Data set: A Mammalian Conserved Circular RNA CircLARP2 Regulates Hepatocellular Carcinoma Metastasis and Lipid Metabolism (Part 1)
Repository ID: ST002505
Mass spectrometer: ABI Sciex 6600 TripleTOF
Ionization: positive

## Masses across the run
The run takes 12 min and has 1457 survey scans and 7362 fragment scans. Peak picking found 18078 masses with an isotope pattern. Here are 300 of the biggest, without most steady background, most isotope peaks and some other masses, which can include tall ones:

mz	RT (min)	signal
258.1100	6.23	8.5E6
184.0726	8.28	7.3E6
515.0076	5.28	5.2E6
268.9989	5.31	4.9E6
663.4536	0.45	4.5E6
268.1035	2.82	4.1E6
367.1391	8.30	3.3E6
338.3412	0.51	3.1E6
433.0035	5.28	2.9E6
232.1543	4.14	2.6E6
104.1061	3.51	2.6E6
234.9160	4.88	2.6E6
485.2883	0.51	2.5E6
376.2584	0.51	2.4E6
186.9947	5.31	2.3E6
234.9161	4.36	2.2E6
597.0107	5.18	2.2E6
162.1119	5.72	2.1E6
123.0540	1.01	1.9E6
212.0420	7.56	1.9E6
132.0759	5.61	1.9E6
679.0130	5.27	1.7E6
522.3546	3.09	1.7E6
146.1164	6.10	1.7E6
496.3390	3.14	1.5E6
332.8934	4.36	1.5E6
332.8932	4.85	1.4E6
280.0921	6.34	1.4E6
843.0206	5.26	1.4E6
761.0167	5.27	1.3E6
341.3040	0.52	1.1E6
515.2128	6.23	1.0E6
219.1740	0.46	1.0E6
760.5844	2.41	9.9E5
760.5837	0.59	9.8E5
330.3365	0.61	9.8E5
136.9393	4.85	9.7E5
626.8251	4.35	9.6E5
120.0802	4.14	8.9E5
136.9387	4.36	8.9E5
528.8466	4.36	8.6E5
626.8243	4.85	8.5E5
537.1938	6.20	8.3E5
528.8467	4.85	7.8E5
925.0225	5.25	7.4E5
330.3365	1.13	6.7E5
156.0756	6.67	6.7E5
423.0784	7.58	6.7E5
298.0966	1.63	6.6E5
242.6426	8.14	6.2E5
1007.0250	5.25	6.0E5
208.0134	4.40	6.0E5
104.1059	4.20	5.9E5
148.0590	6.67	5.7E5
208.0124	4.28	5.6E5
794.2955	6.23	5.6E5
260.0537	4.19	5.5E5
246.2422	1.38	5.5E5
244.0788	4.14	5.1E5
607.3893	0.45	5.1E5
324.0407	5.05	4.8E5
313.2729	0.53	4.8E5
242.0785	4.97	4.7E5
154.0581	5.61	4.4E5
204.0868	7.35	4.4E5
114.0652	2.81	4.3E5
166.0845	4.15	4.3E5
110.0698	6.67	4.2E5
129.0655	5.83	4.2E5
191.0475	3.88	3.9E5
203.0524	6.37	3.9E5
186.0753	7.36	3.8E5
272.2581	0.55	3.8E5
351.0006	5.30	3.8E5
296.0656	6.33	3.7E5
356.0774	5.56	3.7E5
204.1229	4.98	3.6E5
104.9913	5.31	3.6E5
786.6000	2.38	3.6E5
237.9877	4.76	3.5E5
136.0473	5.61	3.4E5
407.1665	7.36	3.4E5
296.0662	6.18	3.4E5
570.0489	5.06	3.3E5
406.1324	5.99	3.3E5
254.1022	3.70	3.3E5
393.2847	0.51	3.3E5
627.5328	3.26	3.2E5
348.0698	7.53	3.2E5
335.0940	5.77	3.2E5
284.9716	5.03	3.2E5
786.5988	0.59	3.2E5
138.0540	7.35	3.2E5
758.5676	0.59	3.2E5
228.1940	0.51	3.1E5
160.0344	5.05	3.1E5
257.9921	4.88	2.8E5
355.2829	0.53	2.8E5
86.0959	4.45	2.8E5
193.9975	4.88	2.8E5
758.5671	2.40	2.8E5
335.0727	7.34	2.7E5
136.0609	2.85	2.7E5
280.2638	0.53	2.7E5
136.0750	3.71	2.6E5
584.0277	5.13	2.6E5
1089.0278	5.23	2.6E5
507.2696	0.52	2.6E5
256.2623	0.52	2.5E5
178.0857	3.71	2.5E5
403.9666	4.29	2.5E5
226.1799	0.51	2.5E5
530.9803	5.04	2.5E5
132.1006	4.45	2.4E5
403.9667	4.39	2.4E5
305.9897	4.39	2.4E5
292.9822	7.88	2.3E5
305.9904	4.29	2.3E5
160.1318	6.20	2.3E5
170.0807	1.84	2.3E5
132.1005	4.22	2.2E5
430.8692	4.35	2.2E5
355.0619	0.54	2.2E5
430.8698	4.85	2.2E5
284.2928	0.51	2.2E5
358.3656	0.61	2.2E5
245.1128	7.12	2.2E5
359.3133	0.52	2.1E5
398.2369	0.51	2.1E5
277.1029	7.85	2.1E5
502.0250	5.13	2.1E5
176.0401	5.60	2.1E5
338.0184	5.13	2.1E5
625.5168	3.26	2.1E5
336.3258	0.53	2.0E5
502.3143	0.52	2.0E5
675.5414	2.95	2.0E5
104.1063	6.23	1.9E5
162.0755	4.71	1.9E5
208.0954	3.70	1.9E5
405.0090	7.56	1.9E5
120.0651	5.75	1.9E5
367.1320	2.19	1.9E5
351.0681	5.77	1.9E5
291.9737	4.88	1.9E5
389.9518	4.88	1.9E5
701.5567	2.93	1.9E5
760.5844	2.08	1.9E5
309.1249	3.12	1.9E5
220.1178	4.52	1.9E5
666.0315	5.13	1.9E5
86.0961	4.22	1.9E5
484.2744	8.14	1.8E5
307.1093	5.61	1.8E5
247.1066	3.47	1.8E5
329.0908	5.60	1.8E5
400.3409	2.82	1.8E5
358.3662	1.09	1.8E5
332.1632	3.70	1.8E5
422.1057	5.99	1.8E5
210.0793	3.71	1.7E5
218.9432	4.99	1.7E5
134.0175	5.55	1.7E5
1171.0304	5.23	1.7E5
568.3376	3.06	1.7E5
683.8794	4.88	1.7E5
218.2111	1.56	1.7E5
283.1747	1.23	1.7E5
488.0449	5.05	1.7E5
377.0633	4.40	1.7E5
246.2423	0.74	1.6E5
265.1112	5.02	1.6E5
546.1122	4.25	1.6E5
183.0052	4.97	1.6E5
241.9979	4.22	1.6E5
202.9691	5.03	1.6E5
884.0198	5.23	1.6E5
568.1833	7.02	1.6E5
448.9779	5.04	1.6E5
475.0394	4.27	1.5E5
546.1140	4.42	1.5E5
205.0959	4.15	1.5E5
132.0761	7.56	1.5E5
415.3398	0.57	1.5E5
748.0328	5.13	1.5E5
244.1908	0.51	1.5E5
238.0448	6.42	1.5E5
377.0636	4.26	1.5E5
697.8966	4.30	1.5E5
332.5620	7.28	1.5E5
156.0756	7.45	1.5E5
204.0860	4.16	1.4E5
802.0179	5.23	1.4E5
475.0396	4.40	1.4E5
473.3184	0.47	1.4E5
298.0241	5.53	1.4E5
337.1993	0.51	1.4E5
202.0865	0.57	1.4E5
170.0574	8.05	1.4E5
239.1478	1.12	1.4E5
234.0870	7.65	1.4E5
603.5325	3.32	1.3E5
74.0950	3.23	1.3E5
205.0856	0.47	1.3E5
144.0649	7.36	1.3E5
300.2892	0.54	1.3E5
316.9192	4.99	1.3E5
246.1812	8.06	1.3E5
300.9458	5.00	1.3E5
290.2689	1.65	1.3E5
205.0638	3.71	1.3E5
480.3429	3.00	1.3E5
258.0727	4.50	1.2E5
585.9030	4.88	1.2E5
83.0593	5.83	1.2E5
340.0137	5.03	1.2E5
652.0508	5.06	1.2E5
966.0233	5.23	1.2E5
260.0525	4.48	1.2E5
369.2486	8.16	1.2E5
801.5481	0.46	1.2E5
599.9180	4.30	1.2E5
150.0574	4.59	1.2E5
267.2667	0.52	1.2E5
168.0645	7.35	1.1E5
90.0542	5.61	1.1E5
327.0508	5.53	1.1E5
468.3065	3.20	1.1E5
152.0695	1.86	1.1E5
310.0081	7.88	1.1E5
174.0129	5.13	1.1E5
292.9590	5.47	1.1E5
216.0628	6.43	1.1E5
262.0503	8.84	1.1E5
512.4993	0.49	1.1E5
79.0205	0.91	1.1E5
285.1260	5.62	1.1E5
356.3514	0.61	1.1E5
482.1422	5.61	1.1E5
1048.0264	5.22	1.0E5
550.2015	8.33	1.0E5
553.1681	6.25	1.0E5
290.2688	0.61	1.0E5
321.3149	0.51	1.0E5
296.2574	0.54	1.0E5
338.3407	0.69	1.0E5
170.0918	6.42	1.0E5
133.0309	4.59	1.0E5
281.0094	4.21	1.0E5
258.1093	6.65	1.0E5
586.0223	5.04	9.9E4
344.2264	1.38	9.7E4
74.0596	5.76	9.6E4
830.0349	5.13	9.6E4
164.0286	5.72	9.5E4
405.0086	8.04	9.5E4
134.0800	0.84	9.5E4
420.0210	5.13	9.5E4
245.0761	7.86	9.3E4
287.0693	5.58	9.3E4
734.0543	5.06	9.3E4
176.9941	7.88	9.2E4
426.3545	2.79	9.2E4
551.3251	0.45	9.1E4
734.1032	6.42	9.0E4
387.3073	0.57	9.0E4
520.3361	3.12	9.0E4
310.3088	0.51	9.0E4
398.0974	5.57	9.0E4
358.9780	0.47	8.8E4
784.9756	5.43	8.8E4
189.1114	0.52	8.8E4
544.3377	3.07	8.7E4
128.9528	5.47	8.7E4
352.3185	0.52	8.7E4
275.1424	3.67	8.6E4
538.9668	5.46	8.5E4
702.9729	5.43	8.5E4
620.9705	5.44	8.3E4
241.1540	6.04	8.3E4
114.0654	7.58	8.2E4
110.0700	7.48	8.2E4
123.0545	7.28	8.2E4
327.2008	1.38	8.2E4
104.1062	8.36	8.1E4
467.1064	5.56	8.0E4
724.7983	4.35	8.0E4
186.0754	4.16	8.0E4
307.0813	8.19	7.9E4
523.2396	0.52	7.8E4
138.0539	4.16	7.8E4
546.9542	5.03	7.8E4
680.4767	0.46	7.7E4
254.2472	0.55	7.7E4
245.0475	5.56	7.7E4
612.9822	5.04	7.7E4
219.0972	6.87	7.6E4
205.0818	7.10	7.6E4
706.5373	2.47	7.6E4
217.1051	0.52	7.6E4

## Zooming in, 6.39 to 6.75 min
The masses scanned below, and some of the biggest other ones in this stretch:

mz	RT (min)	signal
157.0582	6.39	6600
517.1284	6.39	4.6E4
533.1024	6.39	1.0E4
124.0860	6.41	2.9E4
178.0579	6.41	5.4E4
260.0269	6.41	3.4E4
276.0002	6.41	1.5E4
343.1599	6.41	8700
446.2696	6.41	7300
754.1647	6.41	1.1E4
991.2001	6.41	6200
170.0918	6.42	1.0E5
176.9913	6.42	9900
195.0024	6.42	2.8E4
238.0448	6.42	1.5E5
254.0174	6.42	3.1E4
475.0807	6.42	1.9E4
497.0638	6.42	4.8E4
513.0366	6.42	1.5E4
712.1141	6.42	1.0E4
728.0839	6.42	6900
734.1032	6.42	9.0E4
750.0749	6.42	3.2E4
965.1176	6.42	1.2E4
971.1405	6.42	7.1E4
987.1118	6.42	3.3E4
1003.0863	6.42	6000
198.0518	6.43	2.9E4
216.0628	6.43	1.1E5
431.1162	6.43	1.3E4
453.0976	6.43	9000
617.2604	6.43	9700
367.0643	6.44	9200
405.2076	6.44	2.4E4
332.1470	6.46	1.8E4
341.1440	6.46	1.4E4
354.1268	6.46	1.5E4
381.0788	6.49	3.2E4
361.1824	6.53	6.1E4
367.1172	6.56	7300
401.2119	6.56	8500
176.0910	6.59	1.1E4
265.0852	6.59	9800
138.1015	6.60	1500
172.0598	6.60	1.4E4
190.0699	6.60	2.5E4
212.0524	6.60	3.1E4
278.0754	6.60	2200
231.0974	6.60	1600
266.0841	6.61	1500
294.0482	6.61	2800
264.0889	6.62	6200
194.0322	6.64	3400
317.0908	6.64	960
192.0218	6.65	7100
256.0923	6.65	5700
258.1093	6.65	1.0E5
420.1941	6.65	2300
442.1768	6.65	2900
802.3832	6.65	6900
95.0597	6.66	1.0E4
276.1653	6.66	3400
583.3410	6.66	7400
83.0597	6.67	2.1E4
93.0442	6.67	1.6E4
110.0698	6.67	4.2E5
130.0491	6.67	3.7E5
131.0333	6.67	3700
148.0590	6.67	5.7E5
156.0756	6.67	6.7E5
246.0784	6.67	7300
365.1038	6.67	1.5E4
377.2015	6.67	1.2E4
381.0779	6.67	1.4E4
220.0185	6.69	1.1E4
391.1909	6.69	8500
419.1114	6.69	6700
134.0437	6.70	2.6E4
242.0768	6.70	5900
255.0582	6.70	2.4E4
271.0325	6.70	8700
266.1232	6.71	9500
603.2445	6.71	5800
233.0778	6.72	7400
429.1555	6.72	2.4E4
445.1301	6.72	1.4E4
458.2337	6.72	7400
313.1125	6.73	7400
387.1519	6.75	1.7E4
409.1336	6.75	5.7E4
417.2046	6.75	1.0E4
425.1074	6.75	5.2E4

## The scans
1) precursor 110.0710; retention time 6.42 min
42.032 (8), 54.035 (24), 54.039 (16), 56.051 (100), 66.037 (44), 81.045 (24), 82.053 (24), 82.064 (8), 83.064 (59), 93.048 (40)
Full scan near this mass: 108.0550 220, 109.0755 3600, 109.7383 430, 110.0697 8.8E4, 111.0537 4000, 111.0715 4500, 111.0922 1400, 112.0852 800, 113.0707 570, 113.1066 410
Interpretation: Ion formula C5H8N3+; adduct and structure open. Possibly formed in the source.
Peaks: 42.032 = C2H4N+; 54.035 = C3H4N+; 56.051 = C3H6N+; 81.045 = C4H5N2+

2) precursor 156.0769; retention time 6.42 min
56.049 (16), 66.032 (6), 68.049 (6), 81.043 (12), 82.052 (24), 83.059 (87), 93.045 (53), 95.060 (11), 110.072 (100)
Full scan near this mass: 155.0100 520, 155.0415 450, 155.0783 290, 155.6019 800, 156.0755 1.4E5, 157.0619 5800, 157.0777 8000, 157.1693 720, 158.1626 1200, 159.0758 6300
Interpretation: Putatively histidine (C6H9N3O2, [M+H]+): NC(Cc1cnc[nH]1)C(=O)O No standard was run, so an isomer is possible. Belongs to Organic acids and derivatives > Carboxylic acids and derivatives.
Peaks: 56.049 = C3H6N+; 68.049 = C4H6N+; 83.059 = C4H7N2+ (piece *Cc1cnc[nH]1); 93.045 = C5H5N2+; 95.060 = C5H7N2+; 110.072 = C5H8N3+ histidine immonium

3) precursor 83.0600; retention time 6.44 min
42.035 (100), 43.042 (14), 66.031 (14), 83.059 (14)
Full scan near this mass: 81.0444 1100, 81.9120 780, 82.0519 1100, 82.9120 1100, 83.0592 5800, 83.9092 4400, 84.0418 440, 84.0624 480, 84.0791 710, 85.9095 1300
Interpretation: Comes out with scan 2, whose fragments include this mass, so it may be a piece broken off in the ion source. Without that clue: Ion formula C4H7N2+; adduct and structure open. A better scan would help confirm this.
Peaks: 42.035 = C2H4N+; 83.059 = precursor

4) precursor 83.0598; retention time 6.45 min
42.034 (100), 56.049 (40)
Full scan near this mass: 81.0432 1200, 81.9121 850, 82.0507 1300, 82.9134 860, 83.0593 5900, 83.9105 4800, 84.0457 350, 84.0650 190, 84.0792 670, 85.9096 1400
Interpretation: Appears at about the same time as scan 2, whose fragments include this mass, so it may be a piece broken off in the ion source. Going by this scan only: Ion formula C4H7N2+; adduct and structure open.
Peaks: 42.034 = C2H4N+; 56.049 = C3H6N+

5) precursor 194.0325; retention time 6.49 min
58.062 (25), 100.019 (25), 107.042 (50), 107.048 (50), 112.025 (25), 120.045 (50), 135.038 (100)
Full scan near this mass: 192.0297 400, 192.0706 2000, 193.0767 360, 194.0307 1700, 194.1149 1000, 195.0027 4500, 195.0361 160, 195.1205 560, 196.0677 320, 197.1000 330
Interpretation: Ion formula C6H9KN3O2+; adduct and structure open. Another ion of the same compound would help confirm this. Some main peaks are unassigned, so the spectrum may be mixed.

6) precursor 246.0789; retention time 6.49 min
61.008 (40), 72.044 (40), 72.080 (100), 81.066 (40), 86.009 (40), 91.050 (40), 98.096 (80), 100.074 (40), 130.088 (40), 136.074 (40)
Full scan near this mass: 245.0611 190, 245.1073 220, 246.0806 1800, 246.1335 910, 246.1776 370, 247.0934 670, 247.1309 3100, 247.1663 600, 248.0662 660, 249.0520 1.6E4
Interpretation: Low-mass fragments fit 130.088 C6H12NO2+, 98.096 C6H12N+, 72.080 C4H10N+, 72.044 C3H6NO+.

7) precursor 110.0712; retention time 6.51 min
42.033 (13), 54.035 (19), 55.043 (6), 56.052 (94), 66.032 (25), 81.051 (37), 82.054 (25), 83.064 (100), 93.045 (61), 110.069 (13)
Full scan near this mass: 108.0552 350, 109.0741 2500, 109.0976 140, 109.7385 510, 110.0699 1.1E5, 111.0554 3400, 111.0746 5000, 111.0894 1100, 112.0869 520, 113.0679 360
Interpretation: Ion formula C5H8N3+; adduct and structure open. A better scan would help confirm this. Some main peaks are unassigned, so the spectrum may be mixed.

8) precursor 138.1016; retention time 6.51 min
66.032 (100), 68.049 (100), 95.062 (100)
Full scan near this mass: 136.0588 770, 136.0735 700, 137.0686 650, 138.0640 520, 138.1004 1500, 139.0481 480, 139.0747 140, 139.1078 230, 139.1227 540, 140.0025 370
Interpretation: Ion formula probably C7H12N3+.
Peaks: 66.032 = C4H4N+; 68.049 = C4H6N+; 95.062 = C5H7N2+

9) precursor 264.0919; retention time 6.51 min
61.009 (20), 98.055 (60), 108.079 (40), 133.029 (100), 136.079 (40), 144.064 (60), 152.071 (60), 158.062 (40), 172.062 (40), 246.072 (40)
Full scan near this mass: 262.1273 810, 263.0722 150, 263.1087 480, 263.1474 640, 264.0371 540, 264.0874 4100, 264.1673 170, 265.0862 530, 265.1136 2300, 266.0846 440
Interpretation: No confident match or formula.

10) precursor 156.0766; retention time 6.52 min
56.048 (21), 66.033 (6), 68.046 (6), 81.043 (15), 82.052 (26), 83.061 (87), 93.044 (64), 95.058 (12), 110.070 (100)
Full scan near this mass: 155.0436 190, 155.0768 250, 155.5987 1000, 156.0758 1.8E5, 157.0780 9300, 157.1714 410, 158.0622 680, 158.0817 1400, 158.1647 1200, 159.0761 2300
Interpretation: Level 2: histidine | C6H9N3O2 | [M+H]+ | NC(Cc1cnc[nH]1)C(=O)O.
Peaks: 66.033 = C4H4N+; 81.043 = C4H5N2+ (piece *Cc1cnc[nH]1); 83.061 = C4H7N2+ (piece *Cc1cnc[nH]1); 93.044 = C5H5N2+; 110.070 = C5H8N3+ histidine immonium

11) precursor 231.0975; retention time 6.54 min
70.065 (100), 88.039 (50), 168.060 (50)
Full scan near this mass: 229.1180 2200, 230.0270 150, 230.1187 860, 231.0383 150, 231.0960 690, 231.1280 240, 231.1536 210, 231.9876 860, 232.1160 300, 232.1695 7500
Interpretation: Ion formula probably C9H15N2O5+. Likely class: Carboxylic acids and derivatives. The spectrum may be mixed.
Peaks: 70.065 = C4H8N+; 88.039 = C3H6NO2+
Ranked candidates for C9H14N2O5 [M+H]+: Aspartyl-proline, NC(CC(=O)O)C(=O)N1CCCC1C(=O)O 0.13; other 0.87

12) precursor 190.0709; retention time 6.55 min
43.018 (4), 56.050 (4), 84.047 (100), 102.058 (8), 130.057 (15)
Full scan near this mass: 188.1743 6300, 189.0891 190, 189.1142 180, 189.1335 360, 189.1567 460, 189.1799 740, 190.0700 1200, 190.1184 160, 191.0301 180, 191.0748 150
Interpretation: Ion formula C7H12NO5+; adduct and structure open. A better scan would help confirm this. Some main peaks are unassigned, so the spectrum may be mixed.

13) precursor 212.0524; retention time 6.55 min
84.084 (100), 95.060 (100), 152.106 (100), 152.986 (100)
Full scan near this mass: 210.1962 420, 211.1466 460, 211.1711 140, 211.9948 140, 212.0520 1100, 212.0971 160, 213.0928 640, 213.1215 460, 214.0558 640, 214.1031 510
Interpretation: Ion formula C7H11NNaO5+; adduct and structure open. Another ion of the same compound would help confirm this. Some main peaks are unassigned, so the spectrum may be mixed.

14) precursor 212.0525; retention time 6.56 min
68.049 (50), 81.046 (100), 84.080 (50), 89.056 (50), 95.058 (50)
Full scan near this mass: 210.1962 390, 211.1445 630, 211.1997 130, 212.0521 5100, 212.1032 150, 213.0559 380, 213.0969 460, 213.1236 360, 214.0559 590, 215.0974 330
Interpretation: Ion formula C7H11NNaO5+; adduct and structure open. Another ion of the same compound would help confirm this.

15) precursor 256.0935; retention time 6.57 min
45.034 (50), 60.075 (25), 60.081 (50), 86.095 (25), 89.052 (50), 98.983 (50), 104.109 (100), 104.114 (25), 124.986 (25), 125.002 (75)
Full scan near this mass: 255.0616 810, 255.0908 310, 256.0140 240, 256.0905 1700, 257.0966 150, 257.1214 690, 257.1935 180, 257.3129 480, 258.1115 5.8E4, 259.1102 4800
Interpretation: Ion formula C8H19NO6P+; adduct and structure open.
Peaks: 45.034 = C2H5O+; 60.081 = C3H10N+; 98.983 = H4O4P+
Ranked candidates for C8H18NO6P [M+H]+: C[N+](C)(C)CCOP(=O)([O-])OCC(=O)CO (in silico) 0.11; CC(OP(=O)([O-])OCC[N+](C)(C)C)C(=O)O (in silico) 0.04; C[N+](C)(C)CCOP(=O)([O-])OCCC(=O)O (in silico) 0.03; other 0.82

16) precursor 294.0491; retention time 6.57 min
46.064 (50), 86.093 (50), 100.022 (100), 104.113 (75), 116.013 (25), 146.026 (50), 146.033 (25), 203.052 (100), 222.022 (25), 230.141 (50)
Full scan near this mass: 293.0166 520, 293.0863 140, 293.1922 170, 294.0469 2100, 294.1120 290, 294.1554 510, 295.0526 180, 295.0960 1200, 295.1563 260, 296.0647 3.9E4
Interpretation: Ion formula C8H18KNO6P+; adduct and structure open. Another ion of the same compound would help confirm this. Some main peaks are unassigned, so the spectrum may be mixed.

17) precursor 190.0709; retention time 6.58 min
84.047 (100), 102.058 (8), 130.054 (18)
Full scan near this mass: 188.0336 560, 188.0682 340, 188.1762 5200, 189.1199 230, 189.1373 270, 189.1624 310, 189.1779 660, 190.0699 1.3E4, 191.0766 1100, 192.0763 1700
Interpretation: Ion formula C7H12NO5+; adduct and structure open. A better scan would help confirm this. Some main peaks are unassigned, so the spectrum may be mixed.

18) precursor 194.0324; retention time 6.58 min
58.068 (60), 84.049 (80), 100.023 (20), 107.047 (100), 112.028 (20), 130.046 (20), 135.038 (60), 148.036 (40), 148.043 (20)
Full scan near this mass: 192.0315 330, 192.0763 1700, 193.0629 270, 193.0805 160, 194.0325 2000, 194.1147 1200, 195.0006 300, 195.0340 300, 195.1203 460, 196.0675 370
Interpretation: Ion formula C6H9KN3O2+; adduct and structure open. Another ion of the same compound would help confirm this. Some main peaks are unassigned, so the spectrum may be mixed.

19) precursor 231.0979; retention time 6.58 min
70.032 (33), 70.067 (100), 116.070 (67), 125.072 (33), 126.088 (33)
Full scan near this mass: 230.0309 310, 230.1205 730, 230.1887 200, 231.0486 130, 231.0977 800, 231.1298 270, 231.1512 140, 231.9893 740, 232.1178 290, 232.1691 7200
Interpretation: Ion formula probably C9H15N2O5+. A better scan would help confirm this. Some main peaks are unassigned, so the spectrum may be mixed. The spectrum may be mixed.

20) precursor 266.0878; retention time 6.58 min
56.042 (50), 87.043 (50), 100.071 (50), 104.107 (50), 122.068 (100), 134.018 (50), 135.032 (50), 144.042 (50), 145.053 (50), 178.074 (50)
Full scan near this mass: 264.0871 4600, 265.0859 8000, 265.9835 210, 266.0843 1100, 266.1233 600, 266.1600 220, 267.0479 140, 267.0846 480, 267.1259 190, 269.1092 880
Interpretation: Likely formula C9H16N2O5S ([M+H]+, ion C9H17N2O5S+). What was isolated is the M+1 isotope of that ion.

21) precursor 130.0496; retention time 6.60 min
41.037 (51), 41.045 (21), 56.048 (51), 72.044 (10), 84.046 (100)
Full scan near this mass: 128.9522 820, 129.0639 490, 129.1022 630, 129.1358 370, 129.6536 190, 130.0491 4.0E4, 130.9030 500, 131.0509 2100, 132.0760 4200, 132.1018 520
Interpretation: Ion formula C5H8NO3+; adduct and structure open. Likely class: Carboxylic acids and derivatives. Possibly formed in the source.
Peaks: 41.037 = C3H5+; 72.044 = C3H6NO+; 84.046 = C4H6NO+

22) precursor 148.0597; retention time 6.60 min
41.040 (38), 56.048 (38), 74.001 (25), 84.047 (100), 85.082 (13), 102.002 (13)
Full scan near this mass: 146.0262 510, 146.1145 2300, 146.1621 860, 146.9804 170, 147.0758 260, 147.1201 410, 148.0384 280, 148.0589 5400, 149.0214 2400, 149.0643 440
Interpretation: Ion formula C5H10NO4+; adduct and structure open. Another ion of the same compound would help confirm this. Some main peaks are unassigned, so the spectrum may be mixed.

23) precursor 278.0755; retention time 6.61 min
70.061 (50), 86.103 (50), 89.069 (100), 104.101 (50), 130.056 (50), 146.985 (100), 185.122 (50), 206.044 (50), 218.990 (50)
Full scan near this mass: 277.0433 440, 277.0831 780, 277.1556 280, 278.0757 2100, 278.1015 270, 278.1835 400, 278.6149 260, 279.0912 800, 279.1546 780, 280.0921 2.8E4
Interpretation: Comes out with scan 16, and together they fit one molecule, C8H18NO6P, as [M+K]+ there and [M+Na]+ here. So this ion is probably C8H18NNaO6P+.

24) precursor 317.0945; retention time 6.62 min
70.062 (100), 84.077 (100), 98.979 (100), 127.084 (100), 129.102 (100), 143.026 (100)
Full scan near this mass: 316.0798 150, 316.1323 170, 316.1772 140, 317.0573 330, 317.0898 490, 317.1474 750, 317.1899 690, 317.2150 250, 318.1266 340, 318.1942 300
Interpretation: Ion formula C10H18N2NaO8+; adduct and structure open. Another ion of the same compound would help confirm this.

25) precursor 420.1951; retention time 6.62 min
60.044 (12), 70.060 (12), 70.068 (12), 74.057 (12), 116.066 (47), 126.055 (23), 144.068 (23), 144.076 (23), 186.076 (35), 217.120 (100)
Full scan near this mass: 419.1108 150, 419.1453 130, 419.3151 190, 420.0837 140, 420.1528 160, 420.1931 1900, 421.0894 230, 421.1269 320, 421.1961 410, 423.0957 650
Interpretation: Likely formula C17H29N3O9 ([M+H]+, ion C17H30N3O9+). Likely class: Organooxygen compounds.
Peaks: 60.044 = C2H6NO+; 126.055 = C6H8NO2+; 144.076 = C5H10N3O2+; 186.076 = C8H12NO4+
Ranked candidates for C17H29N3O9 [M+H]+: CC(=O)NC1C(OC(C)C(N)C(=O)N2CCCC2C(=O)O)OC(CO)C(O)C1O (in silico) 0.20; other 0.80

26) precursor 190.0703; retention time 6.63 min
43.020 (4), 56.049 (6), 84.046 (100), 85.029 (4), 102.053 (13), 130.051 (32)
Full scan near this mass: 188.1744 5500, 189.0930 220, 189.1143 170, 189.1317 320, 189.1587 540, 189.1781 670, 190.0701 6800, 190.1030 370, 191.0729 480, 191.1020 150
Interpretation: Putatively N-acetyl-dl-glutamic acid (C7H11NO5, [M+H]+): CC(O)=NC(CCC(=O)O)C(=O)O.
Peaks: 56.049 = C3H6N+; 84.046 = C4H6NO+; 85.029 = C4H5O2+; 130.051 = C5H8NO3+ (piece *CC(N=C(C)O)C(=O)O)

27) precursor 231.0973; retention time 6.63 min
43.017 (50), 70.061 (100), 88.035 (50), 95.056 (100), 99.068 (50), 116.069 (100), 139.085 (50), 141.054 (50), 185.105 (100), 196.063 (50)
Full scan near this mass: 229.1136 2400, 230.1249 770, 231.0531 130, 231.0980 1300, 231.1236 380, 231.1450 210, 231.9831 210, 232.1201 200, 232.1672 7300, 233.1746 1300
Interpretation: Ion formula C9H15N2O5+; adduct and structure open. A better scan would help confirm this.

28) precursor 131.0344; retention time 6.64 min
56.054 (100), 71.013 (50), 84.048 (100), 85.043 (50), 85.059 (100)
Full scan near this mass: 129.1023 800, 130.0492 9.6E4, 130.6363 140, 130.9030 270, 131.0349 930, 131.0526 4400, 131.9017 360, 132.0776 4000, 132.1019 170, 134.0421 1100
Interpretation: Ion formula probably C5H7O4+. Another ion of the same compound would help confirm this. Some main peaks are unassigned, so the spectrum may be mixed. The spectrum may be mixed.

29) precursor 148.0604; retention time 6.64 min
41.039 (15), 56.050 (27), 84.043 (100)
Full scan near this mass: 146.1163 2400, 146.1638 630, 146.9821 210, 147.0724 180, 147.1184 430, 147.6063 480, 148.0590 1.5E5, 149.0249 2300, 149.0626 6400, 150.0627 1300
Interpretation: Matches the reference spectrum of glutamic acid. Formula C5H9NO4, ion [M+H]+, structure NC(CCC(=O)O)C(=O)O. Class: Carboxylic acids and derivatives.
Peaks: 41.039 = C3H5+; 56.050 = C3H6N+; 84.043 = C4H6NO+

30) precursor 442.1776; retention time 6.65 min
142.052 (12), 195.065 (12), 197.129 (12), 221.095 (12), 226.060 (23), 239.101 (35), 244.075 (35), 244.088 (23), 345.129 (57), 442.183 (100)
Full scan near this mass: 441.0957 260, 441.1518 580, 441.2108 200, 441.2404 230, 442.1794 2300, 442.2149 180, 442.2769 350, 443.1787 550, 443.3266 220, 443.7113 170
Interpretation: Comes out with scan 25, and together they fit one molecule, C17H29N3O9, as [M+H]+ there and [M+Na]+ here. That would make the ion C17H29N3NaO9+.
Peaks: 244.088 = C7H15N3NaO5+; 442.183 = precursor

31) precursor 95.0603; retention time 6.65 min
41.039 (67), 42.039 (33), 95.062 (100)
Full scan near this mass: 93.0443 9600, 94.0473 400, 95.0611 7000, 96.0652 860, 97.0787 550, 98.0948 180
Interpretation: This mass peaks at the same time as that of scan 2, whose fragments include this mass, so it may be a piece formed before the scan. Going by this scan only: Likely formula C5H6N2 ([M+H]+, ion C5H7N2+). A better scan would help confirm this.
Peaks: 41.039 = C3H5+; 95.062 = precursor

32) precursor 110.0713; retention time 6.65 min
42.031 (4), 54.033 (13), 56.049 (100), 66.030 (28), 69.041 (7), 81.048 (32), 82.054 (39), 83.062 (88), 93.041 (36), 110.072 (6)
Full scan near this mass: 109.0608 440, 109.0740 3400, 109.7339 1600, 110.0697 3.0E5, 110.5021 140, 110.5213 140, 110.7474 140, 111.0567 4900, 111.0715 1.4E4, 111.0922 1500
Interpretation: Elutes with scan 10, whose fragments include this mass, so it may be a piece formed before the scan. Going by this scan only: Ion formula probably C5H8N3+. Possibly formed in the source.
Peaks: 54.033 = C3H4N+; 56.049 = C3H6N+; 83.062 = C4H7N2+; 110.072 = precursor

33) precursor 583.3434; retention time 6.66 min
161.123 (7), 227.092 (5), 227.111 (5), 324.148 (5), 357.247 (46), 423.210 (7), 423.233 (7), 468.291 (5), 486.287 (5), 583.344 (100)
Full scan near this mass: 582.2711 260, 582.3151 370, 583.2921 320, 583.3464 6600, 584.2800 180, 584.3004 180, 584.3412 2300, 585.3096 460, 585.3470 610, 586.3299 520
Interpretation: Unknown.

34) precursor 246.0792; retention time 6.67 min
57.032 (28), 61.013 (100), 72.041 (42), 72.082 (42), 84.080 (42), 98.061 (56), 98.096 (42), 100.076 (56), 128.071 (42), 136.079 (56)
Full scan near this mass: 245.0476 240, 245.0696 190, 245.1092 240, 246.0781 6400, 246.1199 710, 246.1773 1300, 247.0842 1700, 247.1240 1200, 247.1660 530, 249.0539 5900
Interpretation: Low-mass fragments fit 98.096 C6H12N+, 84.080 C5H10N+, 72.082 C4H10N+, 57.032 C3H5O+. Often a marker: 84.080 (lysine or pipecolate immonium); isomers are possible.

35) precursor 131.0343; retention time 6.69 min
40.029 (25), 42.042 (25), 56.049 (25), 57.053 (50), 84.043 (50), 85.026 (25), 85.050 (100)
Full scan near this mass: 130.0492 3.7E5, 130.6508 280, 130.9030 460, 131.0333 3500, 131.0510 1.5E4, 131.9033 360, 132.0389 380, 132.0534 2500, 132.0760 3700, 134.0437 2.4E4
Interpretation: Ion formula probably C5H7O4+. Another ion of the same compound would help confirm this. Some main peaks are unassigned, so the spectrum may be mixed. The spectrum may be mixed.

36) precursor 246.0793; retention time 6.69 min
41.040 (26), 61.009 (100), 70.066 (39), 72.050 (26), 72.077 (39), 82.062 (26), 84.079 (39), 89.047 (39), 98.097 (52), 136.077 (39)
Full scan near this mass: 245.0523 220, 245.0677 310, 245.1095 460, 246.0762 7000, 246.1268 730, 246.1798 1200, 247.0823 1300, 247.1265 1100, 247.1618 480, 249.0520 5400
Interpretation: Low-mass fragments fit 98.097 C6H12N+, 84.079 C5H10N+, 70.066 C4H8N+, 41.040 C3H5+. Often a marker: 84.079 (lysine or pipecolate immonium), 70.066 (proline immonium); isomers are possible.

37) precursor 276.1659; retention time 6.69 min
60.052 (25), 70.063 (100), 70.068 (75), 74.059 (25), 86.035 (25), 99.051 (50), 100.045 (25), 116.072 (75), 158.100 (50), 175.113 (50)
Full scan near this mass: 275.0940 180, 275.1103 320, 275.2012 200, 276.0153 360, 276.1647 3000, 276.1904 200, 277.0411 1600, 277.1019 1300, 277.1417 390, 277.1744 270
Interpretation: Low-mass fragments fit 116.072 C5H10NO2+, 74.059 C3H8NO+.

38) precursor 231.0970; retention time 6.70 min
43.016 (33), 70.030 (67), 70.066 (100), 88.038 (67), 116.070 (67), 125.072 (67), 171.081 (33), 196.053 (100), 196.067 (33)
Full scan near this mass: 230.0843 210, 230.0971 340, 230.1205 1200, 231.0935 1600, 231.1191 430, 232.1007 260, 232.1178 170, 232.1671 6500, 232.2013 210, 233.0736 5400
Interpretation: Likely formula C9H14N2O5 ([M+H]+, ion C9H15N2O5+).
Peaks: 70.066 = C4H8N+; 88.038 = C3H6NO2+; 116.070 = C5H10NO2+; 125.072 = C6H9N2O+
Ranked candidates for C9H14N2O5 [M+H]+: Aspartyl-proline, NC(CC(=O)O)C(=O)N1CCCC1C(=O)O 0.43; other 0.57

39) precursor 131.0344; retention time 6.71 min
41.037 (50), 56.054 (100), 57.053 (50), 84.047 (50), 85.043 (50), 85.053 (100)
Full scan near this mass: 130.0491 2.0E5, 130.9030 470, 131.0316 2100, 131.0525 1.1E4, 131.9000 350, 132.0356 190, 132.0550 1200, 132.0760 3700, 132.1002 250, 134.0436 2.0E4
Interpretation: Ion formula probably C5H7O4+. Another ion of the same compound would help confirm this. Some main peaks are unassigned, so the spectrum may be mixed. The spectrum may be mixed.

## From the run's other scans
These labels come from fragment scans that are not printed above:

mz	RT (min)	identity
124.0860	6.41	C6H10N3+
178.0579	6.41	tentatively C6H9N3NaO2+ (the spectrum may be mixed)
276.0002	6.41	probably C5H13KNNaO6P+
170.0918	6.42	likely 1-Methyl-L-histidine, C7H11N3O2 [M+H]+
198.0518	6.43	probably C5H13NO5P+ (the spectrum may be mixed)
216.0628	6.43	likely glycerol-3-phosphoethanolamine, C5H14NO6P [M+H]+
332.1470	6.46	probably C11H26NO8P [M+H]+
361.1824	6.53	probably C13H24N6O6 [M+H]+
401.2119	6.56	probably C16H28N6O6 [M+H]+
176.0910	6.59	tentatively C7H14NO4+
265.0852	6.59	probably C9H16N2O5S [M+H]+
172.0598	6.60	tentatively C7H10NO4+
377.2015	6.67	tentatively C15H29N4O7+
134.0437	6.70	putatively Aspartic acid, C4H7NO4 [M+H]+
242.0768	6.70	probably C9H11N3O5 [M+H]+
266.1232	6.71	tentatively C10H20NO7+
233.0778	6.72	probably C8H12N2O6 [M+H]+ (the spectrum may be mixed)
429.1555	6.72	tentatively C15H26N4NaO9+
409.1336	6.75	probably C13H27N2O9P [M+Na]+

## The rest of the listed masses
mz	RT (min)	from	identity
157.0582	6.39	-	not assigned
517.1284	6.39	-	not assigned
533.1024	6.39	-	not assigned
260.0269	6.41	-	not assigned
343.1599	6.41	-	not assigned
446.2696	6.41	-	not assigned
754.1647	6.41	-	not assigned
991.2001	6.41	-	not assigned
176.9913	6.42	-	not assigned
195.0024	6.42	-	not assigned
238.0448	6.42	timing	probably [M+Na]+ of the molecule that gives 216.0628 (likely glycerol-3-phosphoethanolamine)
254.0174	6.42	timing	probably [M+K]+ of the molecule that gives 216.0628 (likely glycerol-3-phosphoethanolamine)
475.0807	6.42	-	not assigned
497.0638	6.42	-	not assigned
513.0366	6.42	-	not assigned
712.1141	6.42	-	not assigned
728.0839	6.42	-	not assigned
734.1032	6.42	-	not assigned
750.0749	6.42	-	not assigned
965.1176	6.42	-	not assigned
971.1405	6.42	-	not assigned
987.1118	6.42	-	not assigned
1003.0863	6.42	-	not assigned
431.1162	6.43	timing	probably [2M+H]+ of the molecule that gives 216.0628 (likely glycerol-3-phosphoethanolamine)
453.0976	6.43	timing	probably [2M+Na]+ of the molecule that gives 216.0628 (likely glycerol-3-phosphoethanolamine)
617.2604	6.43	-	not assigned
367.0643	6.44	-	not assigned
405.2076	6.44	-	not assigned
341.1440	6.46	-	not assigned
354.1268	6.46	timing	probably [M+Na]+ of the molecule that gives 332.1470 (C11H26NO8P)
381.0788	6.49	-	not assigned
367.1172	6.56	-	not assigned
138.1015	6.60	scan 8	tentatively C7H12N3+
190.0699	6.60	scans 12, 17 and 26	putatively N-acetyl-dl-glutamic acid, C7H11NO5 [M+H]+
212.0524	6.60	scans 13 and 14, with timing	probably [M+Na]+ of the molecule that gives 190.0699 (putatively N-acetyl-dl-glutamic acid)
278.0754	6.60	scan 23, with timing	probably [M+Na]+ of the molecule that gives 294.0482 (C8H18NO6P)
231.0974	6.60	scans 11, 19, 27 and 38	probably C9H14N2O5 [M+H]+
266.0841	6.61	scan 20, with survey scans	probably an isotope peak of 264.0889
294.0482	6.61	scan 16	probably C8H18KNO6P+ (the spectrum may be mixed), which with 256.0923 and 278.0754 fits [M+K]+ of C8H18NO6P
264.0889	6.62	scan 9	not assigned
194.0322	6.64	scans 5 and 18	probably C6H9KN3O2+ (the spectrum may be mixed)
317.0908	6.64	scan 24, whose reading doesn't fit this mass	not assigned
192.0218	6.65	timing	probably [M+2Na-H]+ of the molecule that gives 148.0590 (putatively glutamic acid)
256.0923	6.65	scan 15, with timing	probably [M+H]+ of the molecule that gives 294.0482 (C8H18NO6P)
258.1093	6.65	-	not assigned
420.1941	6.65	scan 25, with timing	probably [M+H]+ of the molecule that gives 442.1768 (C17H29N3O9)
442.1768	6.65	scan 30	probably C17H29N3O9 [M+Na]+
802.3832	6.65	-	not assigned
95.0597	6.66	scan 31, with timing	C5H7N2+, probably an in-source fragment of the molecule that gives 156.0756 (putatively histidine)
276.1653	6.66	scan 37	not assigned
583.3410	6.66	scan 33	not assigned
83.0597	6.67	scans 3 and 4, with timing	C4H7N2+, probably an in-source fragment of the molecule that gives 156.0756 (putatively histidine)
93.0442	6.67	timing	probably an in-source fragment of the molecule that gives 156.0756 (putatively histidine)
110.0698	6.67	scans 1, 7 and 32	C5H8N3+
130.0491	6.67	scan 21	C5H8NO3+
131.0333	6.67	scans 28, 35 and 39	tentatively C5H7O4+ (the spectrum may be mixed)
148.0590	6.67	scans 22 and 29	putatively glutamic acid, C5H9NO4 [M+H]+
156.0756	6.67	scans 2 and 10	putatively histidine, C6H9N3O2 [M+H]+
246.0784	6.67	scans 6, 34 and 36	not assigned
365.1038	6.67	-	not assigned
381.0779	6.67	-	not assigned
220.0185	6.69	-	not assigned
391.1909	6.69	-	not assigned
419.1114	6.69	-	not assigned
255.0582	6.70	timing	probably [M+Na]+ of the molecule that gives 233.0778 (C8H12N2O6)
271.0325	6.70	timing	probably [M+K]+ of the molecule that gives 233.0778 (C8H12N2O6)
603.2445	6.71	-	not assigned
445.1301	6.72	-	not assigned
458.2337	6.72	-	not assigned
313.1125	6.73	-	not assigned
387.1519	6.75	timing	probably [M+H]+ of the molecule that gives 409.1336 (C13H27N2O9P)
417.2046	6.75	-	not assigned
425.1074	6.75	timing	probably [M+K]+ of the molecule that gives 409.1336 (C13H27N2O9P)

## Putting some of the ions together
- At 6.43 min, 5 masses probably come from one molecule, likely glycerol-3-phosphoethanolamine (C5H14NO6P): 216.0628 [M+H]+, 238.0448 [M+Na]+, 254.0174 [M+K]+, 431.1162 [2M+H]+ and 453.0976 [2M+Na]+.
- At 6.46 min, 2 masses probably come from one molecule, C11H26NO8P: 332.1470 [M+H]+ and 354.1268 [M+Na]+.
- At 6.60 min, 2 masses probably come from one molecule, putatively N-acetyl-dl-glutamic acid (C7H11NO5): 190.0699 [M+H]+ and 212.0524 [M+Na]+.
- At 6.61 min, 3 masses probably come from one molecule, C8H18NO6P: 294.0482 [M+K]+, 256.0923 [M+H]+ and 278.0754 [M+Na]+.
- At 6.65 min, 2 masses probably come from one molecule, C17H29N3O9: 442.1768 [M+Na]+ and 420.1941 [M+H]+.
- At 6.67 min, 4 masses probably come from one molecule, putatively histidine (C6H9N3O2): 156.0756 [M+H]+, 83.0597 fragment, 93.0442 fragment and 95.0597 fragment.
- At 6.67 min, 2 masses probably come from one molecule, putatively glutamic acid (C5H9NO4): 148.0590 [M+H]+ and 192.0218 [M+2Na-H]+.
- At 6.72 min, 3 masses probably come from one molecule, C8H12N2O6: 233.0778 [M+H]+, 255.0582 [M+Na]+ and 271.0325 [M+K]+.
- At 6.75 min, 3 masses probably come from one molecule, C13H27N2O9P: 409.1336 [M+Na]+, 387.1519 [M+H]+ and 425.1074 [M+K]+.